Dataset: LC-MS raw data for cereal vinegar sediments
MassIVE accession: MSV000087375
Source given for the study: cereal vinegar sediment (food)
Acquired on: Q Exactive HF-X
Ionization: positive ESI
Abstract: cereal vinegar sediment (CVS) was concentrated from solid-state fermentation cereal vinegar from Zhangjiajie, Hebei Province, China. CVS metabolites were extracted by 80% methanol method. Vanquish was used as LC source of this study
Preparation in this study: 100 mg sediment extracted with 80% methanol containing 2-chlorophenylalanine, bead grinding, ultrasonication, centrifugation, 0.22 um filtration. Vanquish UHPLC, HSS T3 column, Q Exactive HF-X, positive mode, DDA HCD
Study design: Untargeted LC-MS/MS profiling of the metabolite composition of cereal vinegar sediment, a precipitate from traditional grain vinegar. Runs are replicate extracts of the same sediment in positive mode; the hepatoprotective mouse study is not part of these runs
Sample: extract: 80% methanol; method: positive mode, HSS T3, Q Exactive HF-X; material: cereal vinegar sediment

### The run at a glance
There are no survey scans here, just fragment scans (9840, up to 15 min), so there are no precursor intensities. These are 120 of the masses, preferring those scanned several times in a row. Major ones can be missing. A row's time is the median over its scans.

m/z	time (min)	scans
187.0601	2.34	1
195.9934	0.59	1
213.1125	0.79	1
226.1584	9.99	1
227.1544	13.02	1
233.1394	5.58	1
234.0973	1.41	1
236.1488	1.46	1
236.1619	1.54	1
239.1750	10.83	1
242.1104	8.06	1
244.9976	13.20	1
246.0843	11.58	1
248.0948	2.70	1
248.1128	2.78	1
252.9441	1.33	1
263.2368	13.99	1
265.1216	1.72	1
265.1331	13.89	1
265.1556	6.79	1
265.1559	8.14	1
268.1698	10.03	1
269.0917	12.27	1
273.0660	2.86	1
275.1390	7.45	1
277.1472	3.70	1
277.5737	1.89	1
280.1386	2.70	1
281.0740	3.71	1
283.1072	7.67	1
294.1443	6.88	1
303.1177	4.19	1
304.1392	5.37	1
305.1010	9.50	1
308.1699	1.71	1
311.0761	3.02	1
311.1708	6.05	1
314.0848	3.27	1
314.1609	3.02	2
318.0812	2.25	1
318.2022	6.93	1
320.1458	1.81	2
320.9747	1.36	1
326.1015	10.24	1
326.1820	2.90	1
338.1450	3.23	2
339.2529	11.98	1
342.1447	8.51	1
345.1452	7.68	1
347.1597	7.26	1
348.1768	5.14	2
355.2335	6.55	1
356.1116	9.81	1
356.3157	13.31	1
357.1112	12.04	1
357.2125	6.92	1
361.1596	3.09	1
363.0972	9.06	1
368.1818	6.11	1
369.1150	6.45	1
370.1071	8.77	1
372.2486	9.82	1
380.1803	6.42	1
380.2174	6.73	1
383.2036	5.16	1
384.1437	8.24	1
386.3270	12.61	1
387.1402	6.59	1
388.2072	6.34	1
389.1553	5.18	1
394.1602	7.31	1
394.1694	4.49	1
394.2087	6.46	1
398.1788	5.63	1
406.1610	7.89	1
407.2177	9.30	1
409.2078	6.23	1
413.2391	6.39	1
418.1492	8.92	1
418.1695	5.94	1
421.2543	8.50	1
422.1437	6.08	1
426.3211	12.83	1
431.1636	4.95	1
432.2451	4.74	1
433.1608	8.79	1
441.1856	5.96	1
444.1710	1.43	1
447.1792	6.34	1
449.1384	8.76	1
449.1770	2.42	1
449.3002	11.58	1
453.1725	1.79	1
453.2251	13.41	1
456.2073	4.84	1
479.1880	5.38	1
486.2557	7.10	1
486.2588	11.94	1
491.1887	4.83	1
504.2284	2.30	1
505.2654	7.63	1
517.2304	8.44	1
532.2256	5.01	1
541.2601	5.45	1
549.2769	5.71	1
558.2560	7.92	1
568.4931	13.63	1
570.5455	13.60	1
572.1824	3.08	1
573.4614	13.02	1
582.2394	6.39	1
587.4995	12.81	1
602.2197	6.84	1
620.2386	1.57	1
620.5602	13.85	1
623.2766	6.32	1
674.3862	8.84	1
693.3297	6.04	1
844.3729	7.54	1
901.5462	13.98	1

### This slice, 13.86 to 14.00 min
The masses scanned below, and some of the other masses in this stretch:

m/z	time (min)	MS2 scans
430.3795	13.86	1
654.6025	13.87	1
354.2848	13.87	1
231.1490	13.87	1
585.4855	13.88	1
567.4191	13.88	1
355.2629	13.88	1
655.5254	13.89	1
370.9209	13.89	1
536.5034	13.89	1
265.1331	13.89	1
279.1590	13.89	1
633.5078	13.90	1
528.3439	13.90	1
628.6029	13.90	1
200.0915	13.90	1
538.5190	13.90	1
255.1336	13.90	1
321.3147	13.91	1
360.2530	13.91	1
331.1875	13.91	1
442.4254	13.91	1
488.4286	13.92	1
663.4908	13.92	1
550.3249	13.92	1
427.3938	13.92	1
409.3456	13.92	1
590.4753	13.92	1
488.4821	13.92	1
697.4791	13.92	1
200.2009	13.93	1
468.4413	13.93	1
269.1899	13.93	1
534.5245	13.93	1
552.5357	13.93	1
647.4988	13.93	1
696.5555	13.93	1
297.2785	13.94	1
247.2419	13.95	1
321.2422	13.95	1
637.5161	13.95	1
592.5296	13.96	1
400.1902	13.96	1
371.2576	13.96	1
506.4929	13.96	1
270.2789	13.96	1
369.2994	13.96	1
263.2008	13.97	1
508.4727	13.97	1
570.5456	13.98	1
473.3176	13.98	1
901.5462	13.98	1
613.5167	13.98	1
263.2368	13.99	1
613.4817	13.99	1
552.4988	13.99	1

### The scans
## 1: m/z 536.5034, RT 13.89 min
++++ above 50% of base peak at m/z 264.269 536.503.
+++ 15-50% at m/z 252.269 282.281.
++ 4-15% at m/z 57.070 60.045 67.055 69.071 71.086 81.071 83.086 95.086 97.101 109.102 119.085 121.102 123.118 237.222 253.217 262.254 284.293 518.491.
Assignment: Fragments are those of a ceramide. Mass fits Cer 18:1;O2/16:1, C34H65NO3, as [M+H]+.
Assigned peaks: 57.070 C4H9+; 60.045 C2H6NO+; 67.055 C5H7+; 69.071 C5H9+; 71.086 C5H11+; 81.071 C6H9+; 83.086 C6H11+; 95.086 C7H11+; 97.101 C7H13+; 109.102 C8H13+; 119.085 C9H11+; 121.102 C9H13+; 123.118 C9H15+; 237.222 C16H29O+; 252.269 C17H34N+; 253.217 C16H29O2+; 262.254 C18H32N+; 264.269 C18H34N+; 282.281 C18H36NO+; 536.503 C34H66NO3+ (precursor)

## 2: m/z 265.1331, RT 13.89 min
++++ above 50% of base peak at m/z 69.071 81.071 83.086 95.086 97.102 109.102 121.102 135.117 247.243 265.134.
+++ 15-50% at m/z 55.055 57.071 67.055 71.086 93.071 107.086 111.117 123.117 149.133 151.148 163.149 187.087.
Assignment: Neutral losses: C6H6 to 187.087. Tentative formulas, best first: C17H17N2O+ 0.59. The first would be C17H16N2O as [M+H]+. If C17H17N2O+: assigned ions: 187.087 C11H11N2O+, 121.102 C9H13+, 107.086 C8H11+, 95.086 C7H11+, 93.071 C7H9+, 83.086 C6H11+, 81.071 C6H9+, 71.086 C5H11+, 69.071 C5H9+, 67.055 C5H7+, 57.071 C4H9+, 55.055 C4H7+. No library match.

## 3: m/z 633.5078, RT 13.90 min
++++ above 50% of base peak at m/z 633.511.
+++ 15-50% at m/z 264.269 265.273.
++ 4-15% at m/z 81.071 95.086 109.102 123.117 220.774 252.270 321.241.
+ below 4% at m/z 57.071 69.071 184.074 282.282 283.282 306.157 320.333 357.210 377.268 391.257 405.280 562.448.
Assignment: By mass alone: 123.117 C9H15+, 109.102 C8H13+, 95.086 C7H11+, 81.071 C6H9+, 69.071 C5H9+. No confident formula. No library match.

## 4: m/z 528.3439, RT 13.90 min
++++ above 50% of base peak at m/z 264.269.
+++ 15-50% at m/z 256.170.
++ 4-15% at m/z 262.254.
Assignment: Tentative formulas, best first: C28H51NO6P+ 0.40. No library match.

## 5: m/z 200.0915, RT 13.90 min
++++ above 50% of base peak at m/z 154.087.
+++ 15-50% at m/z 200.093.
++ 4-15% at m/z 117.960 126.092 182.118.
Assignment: The ion is C9H14NO4+. Likely class: Carboxylic acids and derivatives.
Assigned peaks: 126.092 C7H12NO+ (loss of C2H2O3); 154.087 C8H12NO2+ (loss of CH2O2); 200.093 C9H14NO4+ (precursor)

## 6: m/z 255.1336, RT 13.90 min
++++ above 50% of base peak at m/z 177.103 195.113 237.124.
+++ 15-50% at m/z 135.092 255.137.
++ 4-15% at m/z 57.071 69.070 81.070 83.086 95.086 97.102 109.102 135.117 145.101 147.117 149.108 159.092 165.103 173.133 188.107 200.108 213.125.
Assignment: Likely formula C12H18N2O4 ([M+H]+, ion C12H19N2O4+).
Assigned peaks: 57.071 C4H9+ (loss of C8H10N2O4); 69.070 C5H9+ (loss of C7H10N2O4); 81.070 C6H9+ (loss of C6H10N2O4); 83.086 C6H11+ (loss of C6H8N2O4); 95.086 C7H11+ (loss of C5H8N2O4); 97.102 C7H13+ (loss of C5H6N2O4); 109.102 C8H13+ (loss of C4H6N2O4); 135.092 C8H11N2+ (loss of C4H8O4); 135.117 C10H15+ (loss of C2H4N2O4); 145.101 C11H13+ (loss of CH6N2O4); 147.117 C11H15+ (loss of CH4N2O4); 149.108 C9H13N2+ (loss of C3H6O4); 159.092 C10H11N2+; 165.103 C9H13N2O+ (loss of C3H6O3); 177.103 C10H13N2O+ (loss of C2H6O3); 195.113 C10H15N2O2+ (loss of C2H4O2); 213.125 C10H17N2O3+ (loss of C2H2O); 237.124 C12H17N2O3+ (loss of H2O); 255.137 C12H19N2O4+ (precursor)

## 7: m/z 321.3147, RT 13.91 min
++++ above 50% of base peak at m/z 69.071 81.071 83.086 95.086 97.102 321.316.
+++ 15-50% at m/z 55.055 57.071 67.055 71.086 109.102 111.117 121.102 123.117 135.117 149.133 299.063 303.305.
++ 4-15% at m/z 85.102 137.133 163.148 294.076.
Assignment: Likely formula C22H42O2 ([M+H-H2O]+, ion C22H41O+).
Assigned peaks: 55.055 C4H7+; 57.071 C4H9+; 67.055 C5H7+; 69.071 C5H9+; 71.086 C5H11+; 81.071 C6H9+; 83.086 C6H11+; 85.102 C6H13+; 95.086 C7H11+; 97.102 C7H13+; 109.102 C8H13+; 111.117 C8H15+; 121.102 C9H13+; 123.117 C9H15+ (loss of C13H26O); 135.117 C10H15+ (loss of C12H26O); 137.133 C10H17+ (loss of C12H24O); 149.133 C11H17+ (loss of C11H24O); 163.148 C12H19+ (loss of C10H22O); 303.305 C22H39+ (loss of H2O); 321.316 C22H41O+ (precursor)

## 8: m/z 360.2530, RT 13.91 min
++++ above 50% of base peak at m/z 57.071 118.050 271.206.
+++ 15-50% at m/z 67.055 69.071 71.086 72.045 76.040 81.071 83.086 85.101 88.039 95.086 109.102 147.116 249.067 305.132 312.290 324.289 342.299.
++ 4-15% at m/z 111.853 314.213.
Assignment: Neutral losses: C2H6O to 314.213. Tentative formulas, best first: C22H34NO3+ 0.72. The first would be C22H33NO3 as [M+H]+. If C22H34NO3+: fragment formulas: 314.213 C20H28NO2+, 271.206 C19H27O+, 118.050 C4H8NO3+, 109.102 C8H13+, 95.086 C7H11+, 88.039 C3H6NO2+, 85.101 C6H13+, 83.086 C6H11+, 81.071 C6H9+, 76.040 C2H6NO2+, 72.045 C3H6NO+, 71.086 C5H11+, 69.071 C5H9+, 67.055 C5H7+, 57.071 C4H9+. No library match.

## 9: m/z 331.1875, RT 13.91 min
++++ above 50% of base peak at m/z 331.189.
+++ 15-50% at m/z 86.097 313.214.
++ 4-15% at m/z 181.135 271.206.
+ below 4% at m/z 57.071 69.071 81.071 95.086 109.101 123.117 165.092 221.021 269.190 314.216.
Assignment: By mass alone: 123.117 C9H15+, 95.086 C7H11+, 86.097 C5H12N+, 81.071 C6H9+, 69.071 C5H9+, 57.071 C4H9+. No confident formula. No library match.

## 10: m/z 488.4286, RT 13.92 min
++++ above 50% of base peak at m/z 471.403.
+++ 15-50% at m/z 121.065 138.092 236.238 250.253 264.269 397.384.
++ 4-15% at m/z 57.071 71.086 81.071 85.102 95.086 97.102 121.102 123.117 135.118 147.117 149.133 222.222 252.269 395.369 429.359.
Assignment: Neutral losses: NH3 to 471.403. By mass alone: 149.133 C11H17+, 147.117 C11H15+, 138.092 C8H12NO+, 135.118 C10H15+, 123.117 C9H15+, 121.102 C9H13+, 121.065 C8H9O+, 97.102 C7H13+, 95.086 C7H11+, 85.102 C6H13+, 81.071 C6H9+. No confident formula. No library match.

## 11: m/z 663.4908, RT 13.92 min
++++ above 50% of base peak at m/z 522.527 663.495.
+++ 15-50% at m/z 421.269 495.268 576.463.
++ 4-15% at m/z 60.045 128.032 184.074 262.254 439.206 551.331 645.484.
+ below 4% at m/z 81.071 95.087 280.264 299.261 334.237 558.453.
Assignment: [M+Na]+ of C36H68N2O7; a weak lead is CCCCCCCCCCCC(=O)OC(CCCCCCCCCC)CCCCCCCC(=O)NCC(=O)NC(CO)C(=O)O or something close to it. Another ion of the same compound would help confirm this.
Assigned peaks: 60.045 C2H6NO+; 81.071 C6H9+; 95.087 C7H11+; 128.032 C3H7NNaO3+; 262.254 C18H32N+; 280.264 C18H34NO+; 334.237 C18H33NNaO3+; 421.269 C21H38N2NaO5+; 522.527 C34H68NO2+ (loss of C2NNaO5); 576.463 C33H63NNaO5+ (loss of C3H5NO2); 645.484 C36H66N2NaO6+ (loss of H2O); 663.495 C36H68N2NaO7+ (precursor)

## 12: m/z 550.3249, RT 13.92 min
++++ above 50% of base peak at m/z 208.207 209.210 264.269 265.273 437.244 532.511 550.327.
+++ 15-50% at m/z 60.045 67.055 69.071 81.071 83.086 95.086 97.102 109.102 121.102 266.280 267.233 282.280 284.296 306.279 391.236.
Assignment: By mass alone: 121.102 C9H13+, 109.102 C8H13+, 97.102 C7H13+, 95.086 C7H11+, 83.086 C6H11+, 81.071 C6H9+. No confident formula. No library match.

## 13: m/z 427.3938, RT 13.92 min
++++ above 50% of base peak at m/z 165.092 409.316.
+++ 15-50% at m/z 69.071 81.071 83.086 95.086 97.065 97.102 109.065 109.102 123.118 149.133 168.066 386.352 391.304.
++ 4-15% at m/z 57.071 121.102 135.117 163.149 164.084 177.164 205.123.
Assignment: Likely formula C30H50O ([M+H]+, ion C30H51O+).
Assigned peaks: 57.071 C4H9+; 69.071 C5H9+; 81.071 C6H9+; 83.086 C6H11+; 95.086 C7H11+; 97.065 C6H9O+; 97.102 C7H13+; 109.065 C7H9O+; 109.102 C8H13+; 121.102 C9H13+; 123.118 C9H15+; 135.117 C10H15+; 149.133 C11H17+; 163.149 C12H19+; 177.164 C13H21+

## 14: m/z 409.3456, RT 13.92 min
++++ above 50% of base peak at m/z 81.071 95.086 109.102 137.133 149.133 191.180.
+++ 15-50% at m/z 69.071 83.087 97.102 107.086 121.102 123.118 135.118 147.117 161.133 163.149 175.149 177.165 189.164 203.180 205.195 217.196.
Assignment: Best ion formula, uncertain: C29H45O+.
Assigned peaks: 69.071 C5H9+; 81.071 C6H9+; 83.087 C6H11+; 95.086 C7H11+; 97.102 C7H13+; 107.086 C8H11+; 109.102 C8H13+; 121.102 C9H13+; 123.118 C9H15+; 135.118 C10H15+; 137.133 C10H17+; 147.117 C11H15+; 149.133 C11H17+; 161.133 C12H17+; 163.149 C12H19+; 175.149 C13H19+; 177.165 C13H21+; 189.164 C14H21+; 191.180 C14H23+; 203.180 C15H23+; 205.195 C15H25+; 217.196 C16H25+ (loss of C13H20O)

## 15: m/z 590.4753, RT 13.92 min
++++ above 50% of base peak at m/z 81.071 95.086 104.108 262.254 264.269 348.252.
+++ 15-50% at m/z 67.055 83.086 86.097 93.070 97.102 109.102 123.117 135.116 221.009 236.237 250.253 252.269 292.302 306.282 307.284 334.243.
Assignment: By mass alone: 123.117 C9H15+, 109.102 C8H13+, 104.108 C5H14NO+, 97.102 C7H13+, 95.086 C7H11+, 93.070 C7H9+, 86.097 C5H12N+, 83.086 C6H11+, 67.055 C5H7+. No confident formula. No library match.

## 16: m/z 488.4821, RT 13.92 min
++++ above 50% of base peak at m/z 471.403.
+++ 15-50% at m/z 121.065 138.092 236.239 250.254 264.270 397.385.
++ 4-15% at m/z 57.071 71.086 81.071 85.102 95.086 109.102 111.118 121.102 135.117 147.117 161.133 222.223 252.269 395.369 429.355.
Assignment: The ion is C33H62NO+. Another ion of the same compound would help confirm this.
Assigned peaks: 57.071 C4H9+; 71.086 C5H11+; 81.071 C6H9+; 85.102 C6H13+; 95.086 C7H11+; 109.102 C8H13+; 111.118 C8H15+; 121.065 C8H9O+; 121.102 C9H13+; 135.117 C10H15+; 138.092 C8H12NO+; 147.117 C11H15+; 161.133 C12H17+; 222.223 C15H28N+; 236.239 C16H30N+; 250.254 C17H32N+; 252.269 C17H34N+; 264.270 C18H34N+

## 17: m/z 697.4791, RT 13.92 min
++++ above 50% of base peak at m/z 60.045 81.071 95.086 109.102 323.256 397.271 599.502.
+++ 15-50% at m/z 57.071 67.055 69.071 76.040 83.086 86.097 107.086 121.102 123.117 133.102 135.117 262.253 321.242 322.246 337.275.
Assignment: By mass alone: 135.117 C10H15+, 133.102 C10H13+, 123.117 C9H15+, 121.102 C9H13+, 109.102 C8H13+, 107.086 C8H11+, 95.086 C7H11+, 86.097 C5H12N+, 83.086 C6H11+, 81.071 C6H9+, 76.040 C2H6NO2+, 69.071 C5H9+, 60.045 C2H6NO+. No confident formula. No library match.

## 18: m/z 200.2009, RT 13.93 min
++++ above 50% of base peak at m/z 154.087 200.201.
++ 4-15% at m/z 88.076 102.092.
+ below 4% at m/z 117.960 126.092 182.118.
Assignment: Likely formula C12H25NO ([M+H]+, ion C12H26NO+).

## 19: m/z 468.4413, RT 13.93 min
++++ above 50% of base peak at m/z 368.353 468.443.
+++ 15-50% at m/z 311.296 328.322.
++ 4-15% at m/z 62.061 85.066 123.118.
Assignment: [M+H]+ of C29H57NO3; probably CCCCCCCCCCCCCCCCCC(=O)OCCN1C(C)(C)CC(O)CC1(C)C or a near isomer. Likely class: Fatty Acyls.
Assigned peaks: 62.061 C2H8NO+; 85.066 C5H9O+; 123.118 C9H15+; 311.296 C20H39O2+ (loss of C9H19NO); 328.322 C20H42NO2+ (loss of C9H16O); 368.353 C23H46NO2+ (loss of C6H12O); 468.443 C29H58NO3+ (precursor)

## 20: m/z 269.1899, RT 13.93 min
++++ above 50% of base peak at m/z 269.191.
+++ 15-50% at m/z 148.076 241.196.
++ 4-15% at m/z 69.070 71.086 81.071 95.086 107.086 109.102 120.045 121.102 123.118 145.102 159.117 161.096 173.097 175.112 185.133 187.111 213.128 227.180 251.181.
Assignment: The ion is C19H25O+.
Assigned peaks: 69.070 C5H9+; 71.086 C5H11+ (loss of C14H14O); 81.071 C6H9+ (loss of C13H16O); 95.086 C7H11+ (loss of C12H14O); 107.086 C8H11+ (loss of C11H14O); 109.102 C8H13+ (loss of C11H12O); 121.102 C9H13+ (loss of C10H12O); 123.118 C9H15+ (loss of C10H10O); 145.102 C11H13+ (loss of C8H12O); 159.117 C12H15+ (loss of C7H10O); 161.096 C11H13O+ (loss of C8H12); 173.097 C12H13O+ (loss of C7H12); 175.112 C12H15O+ (loss of C7H10); 185.133 C14H17+ (loss of C5H8O); 213.128 C15H17O+ (loss of C4H8); 227.180 C17H23+ (loss of C2H2O); 241.196 C18H25+ (loss of CO); 251.181 C19H23+ (loss of H2O); 269.191 C19H25O+ (precursor)

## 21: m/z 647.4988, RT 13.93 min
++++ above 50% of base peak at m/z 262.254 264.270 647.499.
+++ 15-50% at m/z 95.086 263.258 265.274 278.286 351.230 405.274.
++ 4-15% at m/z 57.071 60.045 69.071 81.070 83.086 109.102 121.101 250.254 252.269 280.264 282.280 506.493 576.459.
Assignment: By mass alone: 109.102 C8H13+, 95.086 C7H11+, 83.086 C6H11+, 81.070 C6H9+, 69.071 C5H9+, 60.045 C2H6NO+, 57.071 C4H9+. No confident formula. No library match.

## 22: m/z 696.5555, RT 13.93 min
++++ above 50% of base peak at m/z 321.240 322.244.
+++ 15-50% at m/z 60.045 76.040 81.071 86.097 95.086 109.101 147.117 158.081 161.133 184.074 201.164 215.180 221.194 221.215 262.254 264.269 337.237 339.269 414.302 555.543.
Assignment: By mass alone: 161.133 C12H17+, 158.081 C7H12NO3+, 147.117 C11H15+, 109.101 C8H13+, 95.086 C7H11+, 86.097 C5H12N+, 81.071 C6H9+, 76.040 C2H6NO2+. No confident formula. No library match.

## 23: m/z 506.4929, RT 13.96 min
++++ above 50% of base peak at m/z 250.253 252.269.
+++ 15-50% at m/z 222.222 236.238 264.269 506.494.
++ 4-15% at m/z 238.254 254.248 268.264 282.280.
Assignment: Lipid: Cer 33:1;O2 (C33H65NO3, [M+H-H2O]+).
Assigned peaks: 222.222 C15H28N+; 236.238 C16H30N+; 238.254 C16H32N+; 250.253 C17H32N+; 252.269 C17H34N+; 254.248 C16H32NO+; 264.269 C18H34N+; 268.264 C17H34NO+; 282.280 C18H36NO+; 506.494 C33H64NO2+ (precursor)

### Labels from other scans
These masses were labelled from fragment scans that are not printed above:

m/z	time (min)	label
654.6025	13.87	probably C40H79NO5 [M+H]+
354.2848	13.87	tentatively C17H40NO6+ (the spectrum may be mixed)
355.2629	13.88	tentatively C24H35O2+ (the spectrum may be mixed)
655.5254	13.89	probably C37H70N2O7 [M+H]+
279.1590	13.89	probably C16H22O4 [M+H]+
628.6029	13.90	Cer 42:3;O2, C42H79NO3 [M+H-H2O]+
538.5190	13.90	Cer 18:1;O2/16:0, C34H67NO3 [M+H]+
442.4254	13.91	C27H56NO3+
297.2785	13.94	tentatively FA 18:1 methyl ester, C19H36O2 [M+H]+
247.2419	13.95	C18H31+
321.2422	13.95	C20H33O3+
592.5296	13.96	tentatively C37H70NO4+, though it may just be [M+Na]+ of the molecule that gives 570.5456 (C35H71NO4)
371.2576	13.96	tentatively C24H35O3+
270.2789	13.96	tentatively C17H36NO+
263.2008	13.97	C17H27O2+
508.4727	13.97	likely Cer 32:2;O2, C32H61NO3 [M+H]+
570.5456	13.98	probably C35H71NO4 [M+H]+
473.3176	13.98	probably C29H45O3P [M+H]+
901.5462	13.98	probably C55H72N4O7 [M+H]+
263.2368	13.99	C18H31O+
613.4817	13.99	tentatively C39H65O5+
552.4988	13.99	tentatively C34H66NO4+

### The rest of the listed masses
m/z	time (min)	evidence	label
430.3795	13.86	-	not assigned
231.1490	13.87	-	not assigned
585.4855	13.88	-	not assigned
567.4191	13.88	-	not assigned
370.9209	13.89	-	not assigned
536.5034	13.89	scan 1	Cer 18:1;O2/16:1, C34H65NO3 [M+H]+
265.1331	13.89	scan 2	not assigned
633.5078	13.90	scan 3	not assigned
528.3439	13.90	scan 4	not assigned
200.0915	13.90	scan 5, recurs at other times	C9H14NO4+ (perhaps background, or a peak's tail)
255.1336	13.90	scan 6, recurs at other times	probably C12H18N2O4 [M+H]+ (perhaps background, or a peak's tail)
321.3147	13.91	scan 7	probably C22H42O2 [M+H-H2O]+
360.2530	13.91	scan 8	not assigned
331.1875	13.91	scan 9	not assigned
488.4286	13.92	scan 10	not assigned
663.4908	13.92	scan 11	tentatively CCCCCCCCCCCC(=O)OC(CCCCCCCCCC)CCCCCCCC(=O)NCC(=O)NC(CO)C(=O)O or an isomer, C36H68N2O7 [M+Na]+
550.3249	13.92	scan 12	not assigned
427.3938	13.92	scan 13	probably C30H50O [M+H]+
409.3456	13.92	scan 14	tentatively C29H45O+
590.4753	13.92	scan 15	not assigned
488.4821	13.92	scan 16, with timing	probably [M+H-2H2O]+ of the molecule that gives 506.4929 (Cer 33:1;O2)
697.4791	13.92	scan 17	not assigned
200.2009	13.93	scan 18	probably C12H25NO [M+H]+
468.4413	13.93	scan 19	likely CCCCCCCCCCCCCCCCCC(=O)OCCN1C(C)(C)CC(O)CC1(C)C or an isomer, C29H57NO3 [M+H]+, usually a lab contaminant
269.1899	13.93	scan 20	C19H25O+
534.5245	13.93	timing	probably [M+H-2H2O]+ of the molecule that gives 570.5456 (C35H71NO4)
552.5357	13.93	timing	probably [M+H-H2O]+ of the molecule that gives 570.5456 (C35H71NO4)
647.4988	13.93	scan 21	not assigned
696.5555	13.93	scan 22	not assigned
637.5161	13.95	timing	probably [M+H-H2O]+ of the molecule that gives 655.5254 (C37H70N2O7)
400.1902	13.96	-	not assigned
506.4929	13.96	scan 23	Cer 33:1;O2, C33H65NO3 [M+H-H2O]+
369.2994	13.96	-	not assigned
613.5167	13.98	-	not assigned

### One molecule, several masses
- At 13.89 min, 2 masses probably come from one molecule, C37H70N2O7: 655.5254 [M+H]+ and 637.5161 [M+H-H2O]+.
- At 13.96 min, 2 masses probably come from one molecule, Cer 33:1;O2 (C33H65NO3): 506.4929 [M+H-H2O]+ and 488.4821 [M+H-2H2O]+.
- At 13.98 min, 3 masses probably come from one molecule, C35H71NO4: 570.5456 [M+H]+, 552.5357 [M+H-H2O]+ and 534.5245 [M+H-2H2O]+.